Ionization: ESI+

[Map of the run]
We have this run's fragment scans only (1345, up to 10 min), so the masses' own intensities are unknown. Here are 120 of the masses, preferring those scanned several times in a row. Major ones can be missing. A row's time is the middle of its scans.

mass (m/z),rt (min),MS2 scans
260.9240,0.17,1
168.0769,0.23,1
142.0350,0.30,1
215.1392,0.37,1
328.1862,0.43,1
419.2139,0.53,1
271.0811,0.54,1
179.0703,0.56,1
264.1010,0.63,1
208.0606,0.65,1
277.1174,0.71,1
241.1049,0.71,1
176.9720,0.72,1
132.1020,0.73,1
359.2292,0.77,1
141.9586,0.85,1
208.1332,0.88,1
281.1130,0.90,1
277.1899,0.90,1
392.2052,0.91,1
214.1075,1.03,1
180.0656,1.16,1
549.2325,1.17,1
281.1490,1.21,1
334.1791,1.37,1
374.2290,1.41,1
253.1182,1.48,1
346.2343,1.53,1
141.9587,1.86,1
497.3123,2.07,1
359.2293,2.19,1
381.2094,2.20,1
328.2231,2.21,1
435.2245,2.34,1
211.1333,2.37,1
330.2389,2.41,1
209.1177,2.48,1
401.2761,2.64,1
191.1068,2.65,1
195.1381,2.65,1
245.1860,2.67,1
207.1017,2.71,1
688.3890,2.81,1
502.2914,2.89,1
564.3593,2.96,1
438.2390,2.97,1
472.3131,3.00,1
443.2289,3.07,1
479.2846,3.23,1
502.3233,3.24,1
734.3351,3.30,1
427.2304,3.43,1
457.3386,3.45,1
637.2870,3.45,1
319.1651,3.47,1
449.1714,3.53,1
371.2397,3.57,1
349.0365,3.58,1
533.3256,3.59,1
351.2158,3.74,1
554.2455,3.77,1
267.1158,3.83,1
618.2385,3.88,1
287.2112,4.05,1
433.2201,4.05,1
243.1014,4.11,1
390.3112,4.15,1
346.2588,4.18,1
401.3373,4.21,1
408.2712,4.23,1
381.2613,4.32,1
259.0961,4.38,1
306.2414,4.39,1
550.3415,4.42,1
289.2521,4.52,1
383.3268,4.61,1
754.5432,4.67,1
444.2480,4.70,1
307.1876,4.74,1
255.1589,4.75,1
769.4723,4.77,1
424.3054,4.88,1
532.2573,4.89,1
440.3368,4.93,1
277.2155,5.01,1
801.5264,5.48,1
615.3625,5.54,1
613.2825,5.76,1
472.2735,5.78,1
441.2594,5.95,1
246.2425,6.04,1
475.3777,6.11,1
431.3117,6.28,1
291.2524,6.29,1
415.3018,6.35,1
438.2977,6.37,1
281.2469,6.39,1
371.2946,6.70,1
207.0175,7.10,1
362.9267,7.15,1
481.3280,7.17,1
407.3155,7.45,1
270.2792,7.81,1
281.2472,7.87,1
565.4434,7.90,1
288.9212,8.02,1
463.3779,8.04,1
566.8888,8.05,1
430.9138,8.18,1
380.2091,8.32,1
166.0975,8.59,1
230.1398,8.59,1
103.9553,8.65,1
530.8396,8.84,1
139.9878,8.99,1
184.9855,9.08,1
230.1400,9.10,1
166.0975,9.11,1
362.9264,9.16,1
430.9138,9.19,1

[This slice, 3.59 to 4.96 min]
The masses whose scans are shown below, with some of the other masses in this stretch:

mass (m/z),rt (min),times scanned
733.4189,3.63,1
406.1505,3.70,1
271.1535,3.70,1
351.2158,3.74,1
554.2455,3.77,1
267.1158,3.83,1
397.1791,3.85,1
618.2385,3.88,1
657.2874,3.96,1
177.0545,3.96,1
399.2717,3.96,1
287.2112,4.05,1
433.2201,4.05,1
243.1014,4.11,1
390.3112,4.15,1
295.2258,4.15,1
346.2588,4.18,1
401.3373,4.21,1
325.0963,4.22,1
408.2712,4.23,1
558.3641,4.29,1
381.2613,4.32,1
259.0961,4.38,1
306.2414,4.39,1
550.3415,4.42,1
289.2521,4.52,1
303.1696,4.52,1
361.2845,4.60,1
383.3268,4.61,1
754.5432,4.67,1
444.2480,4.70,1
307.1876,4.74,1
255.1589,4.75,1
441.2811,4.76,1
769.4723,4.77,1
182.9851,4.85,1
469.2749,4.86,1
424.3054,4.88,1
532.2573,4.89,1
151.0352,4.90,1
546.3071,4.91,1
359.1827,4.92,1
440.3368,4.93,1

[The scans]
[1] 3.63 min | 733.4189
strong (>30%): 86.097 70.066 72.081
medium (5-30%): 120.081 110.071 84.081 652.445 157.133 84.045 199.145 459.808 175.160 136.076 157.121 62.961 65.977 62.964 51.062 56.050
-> By mass alone: 136.076 C8H10NO+, 120.081 C8H10N+, 86.097 C5H12N+, 84.081 C5H10N+, 84.045 C4H6NO+, 72.081 C4H10N+, 70.066 C4H8N+, 56.050 C3H6N+. Often a marker: 86.097 (leucine or isoleucine immonium), 70.066 (proline immonium); isomers are possible.

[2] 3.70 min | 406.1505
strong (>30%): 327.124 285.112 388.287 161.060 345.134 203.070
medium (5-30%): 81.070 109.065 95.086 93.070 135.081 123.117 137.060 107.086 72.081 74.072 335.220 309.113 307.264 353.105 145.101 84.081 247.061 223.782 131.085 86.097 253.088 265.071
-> Ion C20H24NO8+, likely [M+NH4]+ of C20H20O8; structure open. This scan alone may not settle the call.
Peak assignments: 345.134 C19H21O6+ (loss of CH3NO2); 327.124 C19H19O5+ (loss of CH5NO3); 309.113 C19H17O4+; 285.112 C17H17O4+; 265.071 C13H13O6+; 253.088 C19H11N+•; 247.061 C13H11O5+; 203.070 C12H11O3+; 161.060 C10H9O2+; 145.101 C11H13+; 137.060 C8H9O2+; 135.081 C9H11O+; 131.085 C10H11+; 123.117 C9H15+; 109.065 C7H9O+; 107.086 C8H11+; 95.086 C7H11+; 93.070 C7H9+; 81.070 C6H9+
Structure candidates for C20H20O8 [M+NH4]+, most likely first: 0.21 COc1cc(C2OC(O)C3C(c4ccc(O)c(OC)c4)OC(=O)C23)ccc1O; 0.79 something else

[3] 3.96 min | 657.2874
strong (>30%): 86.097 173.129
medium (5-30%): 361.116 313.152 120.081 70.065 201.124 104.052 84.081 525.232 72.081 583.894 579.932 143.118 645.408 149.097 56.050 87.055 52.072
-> Ion C34H42N4NaO8+, likely [M+Na]+ of C34H42N4O8; structure open. Another ion of the same compound would help confirm this.
Peak assignments: 201.124 C9H17N2O3+; 173.129 C8H17N2O2+; 149.097 C10H13O+; 143.118 C7H15N2O+; 120.081 C8H10N+; 87.055 C3H7N2O+; 86.097 C5H12N+; 84.081 C5H10N+; 72.081 C4H10N+; 70.065 C4H8N+; 56.050 C3H6N+

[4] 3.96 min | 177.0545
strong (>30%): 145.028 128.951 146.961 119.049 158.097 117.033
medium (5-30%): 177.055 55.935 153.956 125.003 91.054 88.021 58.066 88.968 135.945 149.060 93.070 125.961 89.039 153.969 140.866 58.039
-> Tentative composition C10H9O3+.

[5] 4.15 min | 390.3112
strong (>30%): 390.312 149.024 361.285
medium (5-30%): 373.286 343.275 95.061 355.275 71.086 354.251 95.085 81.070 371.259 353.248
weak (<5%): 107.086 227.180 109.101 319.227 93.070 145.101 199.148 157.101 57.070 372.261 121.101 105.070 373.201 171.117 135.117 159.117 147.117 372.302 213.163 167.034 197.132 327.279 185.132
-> Mass differences fit NH3 to 373.286, H2O + NH3 to 355.275. By mass alone: 171.117 C13H15+, 159.117 C12H15+, 157.101 C12H13+, 147.117 C11H15+, 145.101 C11H13+, 135.117 C10H15+, 121.101 C9H13+, 109.101 C8H13+, 107.086 C8H11+, 105.070 C8H9+, 95.085 C7H11+, 95.061 C5H7N2+, 93.070 C7H9+, 81.070 C6H9+, 71.086 C5H11+, 57.070 C4H9+.

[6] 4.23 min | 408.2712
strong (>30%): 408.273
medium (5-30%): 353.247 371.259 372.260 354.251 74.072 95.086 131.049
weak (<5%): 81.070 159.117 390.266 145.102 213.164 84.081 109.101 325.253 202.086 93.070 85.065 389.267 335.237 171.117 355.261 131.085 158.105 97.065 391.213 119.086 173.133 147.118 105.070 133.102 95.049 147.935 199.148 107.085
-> By mass alone: 173.133 C13H17+, 171.117 C13H15+, 159.117 C12H15+, 147.118 C11H15+, 145.102 C11H13+, 133.102 C10H13+, 131.085 C10H11+, 119.086 C9H11+, 109.101 C8H13+, 107.085 C8H11+, 105.070 C8H9+, 95.086 C7H11+, 93.070 C7H9+, 85.065 C5H9O+, 84.081 C5H10N+, 81.070 C6H9+, 74.072 C2H8N3+. Often a marker: 84.081 (lysine or pipecolate immonium); isomers are possible.

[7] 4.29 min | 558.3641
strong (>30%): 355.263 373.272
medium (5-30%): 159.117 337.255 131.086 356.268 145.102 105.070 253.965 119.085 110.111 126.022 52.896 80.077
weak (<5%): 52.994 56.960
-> Ion C29H52NO9+, likely [M+NH4]+ of C29H48O9; structure open. Much of the strong signal is not assigned to this ion.

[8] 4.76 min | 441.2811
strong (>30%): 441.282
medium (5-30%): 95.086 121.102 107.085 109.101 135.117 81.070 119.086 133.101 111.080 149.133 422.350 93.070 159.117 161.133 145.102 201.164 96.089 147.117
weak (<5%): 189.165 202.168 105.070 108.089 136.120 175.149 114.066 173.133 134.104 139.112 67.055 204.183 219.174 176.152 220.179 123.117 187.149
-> By mass alone: 173.133 C13H17+, 161.133 C12H17+, 159.117 C12H15+, 149.133 C11H17+, 147.117 C11H15+, 145.102 C11H13+, 139.112 C9H15O+, 135.117 C10H15+, 133.101 C10H13+, 123.117 C9H15+, 121.102 C9H13+, 119.086 C9H11+, 114.066 C4H8N3O+, 109.101 C8H13+, 107.085 C8H11+, 105.070 C8H9+, 95.086 C7H11+, 93.070 C7H9+, 81.070 C6H9+, 67.055 C5H7+.

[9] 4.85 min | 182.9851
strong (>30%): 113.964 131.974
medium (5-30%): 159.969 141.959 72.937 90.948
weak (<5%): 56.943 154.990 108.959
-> Likely inorganic or metal-containing ion.

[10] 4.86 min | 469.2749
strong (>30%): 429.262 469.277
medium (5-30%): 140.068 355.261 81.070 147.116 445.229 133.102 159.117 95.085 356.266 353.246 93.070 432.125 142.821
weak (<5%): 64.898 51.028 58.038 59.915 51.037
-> By mass alone: 159.117 C12H15+, 147.116 C11H15+, 133.102 C10H13+, 95.085 C7H11+, 93.070 C7H9+, 81.070 C6H9+.

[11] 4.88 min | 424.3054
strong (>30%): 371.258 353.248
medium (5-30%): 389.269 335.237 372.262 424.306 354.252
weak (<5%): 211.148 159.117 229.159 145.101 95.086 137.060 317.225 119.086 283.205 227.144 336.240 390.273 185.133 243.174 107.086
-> [M+NH4]+ of C24H38O5; probably 3-Dehydrocholic acid, CC(CCC(=O)O)C1CCC2C3C(O)CC4CC(=O)CCC4(C)C3CC(O)C12C or a near isomer.
Peak assignments: 424.306 precursor; 389.269 C24H37O4+ (loss of H2O + NH3); 371.258 C24H35O3+ (loss of 2 H2O + NH3); 353.248 C24H33O2+; 335.237 C24H31O+
Structure candidates for C24H38O5 [M+NH4]+, most likely first: 0.39 3-Dehydrocholic acid, CC(CCC(=O)O)C1CCC2C3C(O)CC4CC(=O)CCC4(C)C3CC(O)C12C; 0.61 something else

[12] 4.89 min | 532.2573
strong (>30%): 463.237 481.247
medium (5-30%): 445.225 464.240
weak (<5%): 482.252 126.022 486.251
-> Tentative formulas, best first: C25H42NO9S+, score 0.44.

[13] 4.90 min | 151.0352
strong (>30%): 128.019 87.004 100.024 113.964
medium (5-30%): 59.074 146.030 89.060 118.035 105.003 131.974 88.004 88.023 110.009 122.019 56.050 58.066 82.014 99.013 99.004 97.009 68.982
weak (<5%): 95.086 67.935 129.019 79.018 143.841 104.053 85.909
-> Probably not a sample metabolite as such: magnesium adduct ion, MgC5H7N2O2+.

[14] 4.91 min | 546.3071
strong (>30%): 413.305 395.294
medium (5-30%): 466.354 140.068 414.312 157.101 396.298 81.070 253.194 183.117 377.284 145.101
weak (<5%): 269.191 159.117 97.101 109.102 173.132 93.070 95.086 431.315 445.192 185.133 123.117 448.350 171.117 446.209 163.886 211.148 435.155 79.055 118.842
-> Composition C27H48NO8S+; not identified further.

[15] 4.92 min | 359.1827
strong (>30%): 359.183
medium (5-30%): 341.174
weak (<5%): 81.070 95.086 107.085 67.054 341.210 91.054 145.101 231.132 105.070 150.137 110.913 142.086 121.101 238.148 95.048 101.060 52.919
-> Tentative composition C19H28NaO5+.
Peak assignments: 359.183 precursor; 341.174 C19H26NaO4+ (loss of H2O); 145.101 C11H13+; 121.101 C9H13+; 107.085 C8H11+; 105.070 C8H9+; 101.060 C5H9O2+; 95.086 C7H11+; 91.054 C7H7+; 81.070 C6H9+; 67.054 C5H7+

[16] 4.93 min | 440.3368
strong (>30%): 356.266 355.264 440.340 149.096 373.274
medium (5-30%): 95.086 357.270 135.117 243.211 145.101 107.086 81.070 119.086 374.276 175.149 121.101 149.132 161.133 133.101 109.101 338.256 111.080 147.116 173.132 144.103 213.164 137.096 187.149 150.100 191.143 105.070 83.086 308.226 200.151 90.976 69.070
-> Tentative composition C25H46NO5+.
Peak assignments: 440.340 precursor; 373.274 C24H37O3+; 355.264 C24H35O2+; 213.164 C16H21+; 191.143 C13H19O+; 187.149 C14H19+; 175.149 C13H19+; 173.132 C13H17+; 161.133 C12H17+; 149.132 C11H17+; 149.096 C10H13O+; 147.116 C11H15+; 145.101 C11H13+; 137.096 C9H13O+; 135.117 C10H15+; 133.101 C10H13+; 121.101 C9H13+; 119.086 C9H11+; 111.080 C7H11O+; 109.101 C8H13+; 107.086 C8H11+; 105.070 C8H9+; 95.086 C7H11+; 83.086 C6H11+; 81.070 C6H9+; 69.070 C5H9+
Structure candidates for C25H42O5 [M+NH4]+, most likely first: 0.24 COC1CCC2(C)C(C1)CC(O)C1C2CC(O)C2(C)C(C(C)CCC(=O)O)CCC12; 0.12 COC1CC2CC(O)CCC2(C)C2CC(O)C3(C)C(C(C)CCC(=O)O)CCC3C12; 0.11 COC1CC2C(C(O)CC3CC(O)CCC32C)C2CCC(C(C)CCC(=O)O)C12C; 0.53 something else

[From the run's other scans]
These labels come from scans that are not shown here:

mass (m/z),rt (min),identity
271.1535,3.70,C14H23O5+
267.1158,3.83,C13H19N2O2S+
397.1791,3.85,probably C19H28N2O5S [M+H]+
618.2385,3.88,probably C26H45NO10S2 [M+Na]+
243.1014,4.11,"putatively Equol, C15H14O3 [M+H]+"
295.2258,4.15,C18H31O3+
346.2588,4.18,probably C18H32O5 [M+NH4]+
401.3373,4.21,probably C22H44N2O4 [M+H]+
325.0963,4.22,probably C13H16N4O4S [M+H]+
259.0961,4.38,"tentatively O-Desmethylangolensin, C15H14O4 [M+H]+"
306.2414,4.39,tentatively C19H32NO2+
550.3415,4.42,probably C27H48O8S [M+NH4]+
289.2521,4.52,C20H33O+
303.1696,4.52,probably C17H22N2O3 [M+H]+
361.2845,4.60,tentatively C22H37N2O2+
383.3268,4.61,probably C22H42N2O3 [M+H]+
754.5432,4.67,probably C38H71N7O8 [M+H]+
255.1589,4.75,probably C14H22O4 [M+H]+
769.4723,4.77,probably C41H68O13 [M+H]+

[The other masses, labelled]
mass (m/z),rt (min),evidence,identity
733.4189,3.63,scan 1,unassigned
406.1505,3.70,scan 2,probably C20H20O8 [M+NH4]+
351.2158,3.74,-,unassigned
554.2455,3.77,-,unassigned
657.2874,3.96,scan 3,probably C34H42N4O8 [M+Na]+
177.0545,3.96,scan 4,tentatively C10H9O3+
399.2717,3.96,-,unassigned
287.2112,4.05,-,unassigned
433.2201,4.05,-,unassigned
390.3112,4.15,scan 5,unassigned
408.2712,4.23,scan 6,unassigned
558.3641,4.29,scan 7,probably C29H48O9 [M+NH4]+ (the spectrum may be mixed)
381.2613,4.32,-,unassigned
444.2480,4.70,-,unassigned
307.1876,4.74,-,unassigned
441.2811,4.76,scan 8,unassigned
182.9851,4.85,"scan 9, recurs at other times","probably an inorganic or metal-containing ion (perhaps background, or a peak's tail)"
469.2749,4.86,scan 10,unassigned
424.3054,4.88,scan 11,"likely 3-Dehydrocholic acid or an isomer, C24H38O5 [M+NH4]+"
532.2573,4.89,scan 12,unassigned
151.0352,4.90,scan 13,probably a magnesium adduct ion
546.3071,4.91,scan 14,probably C27H48NO8S+
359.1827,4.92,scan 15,tentatively C19H28NaO5+
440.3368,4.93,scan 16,tentatively C25H46NO5+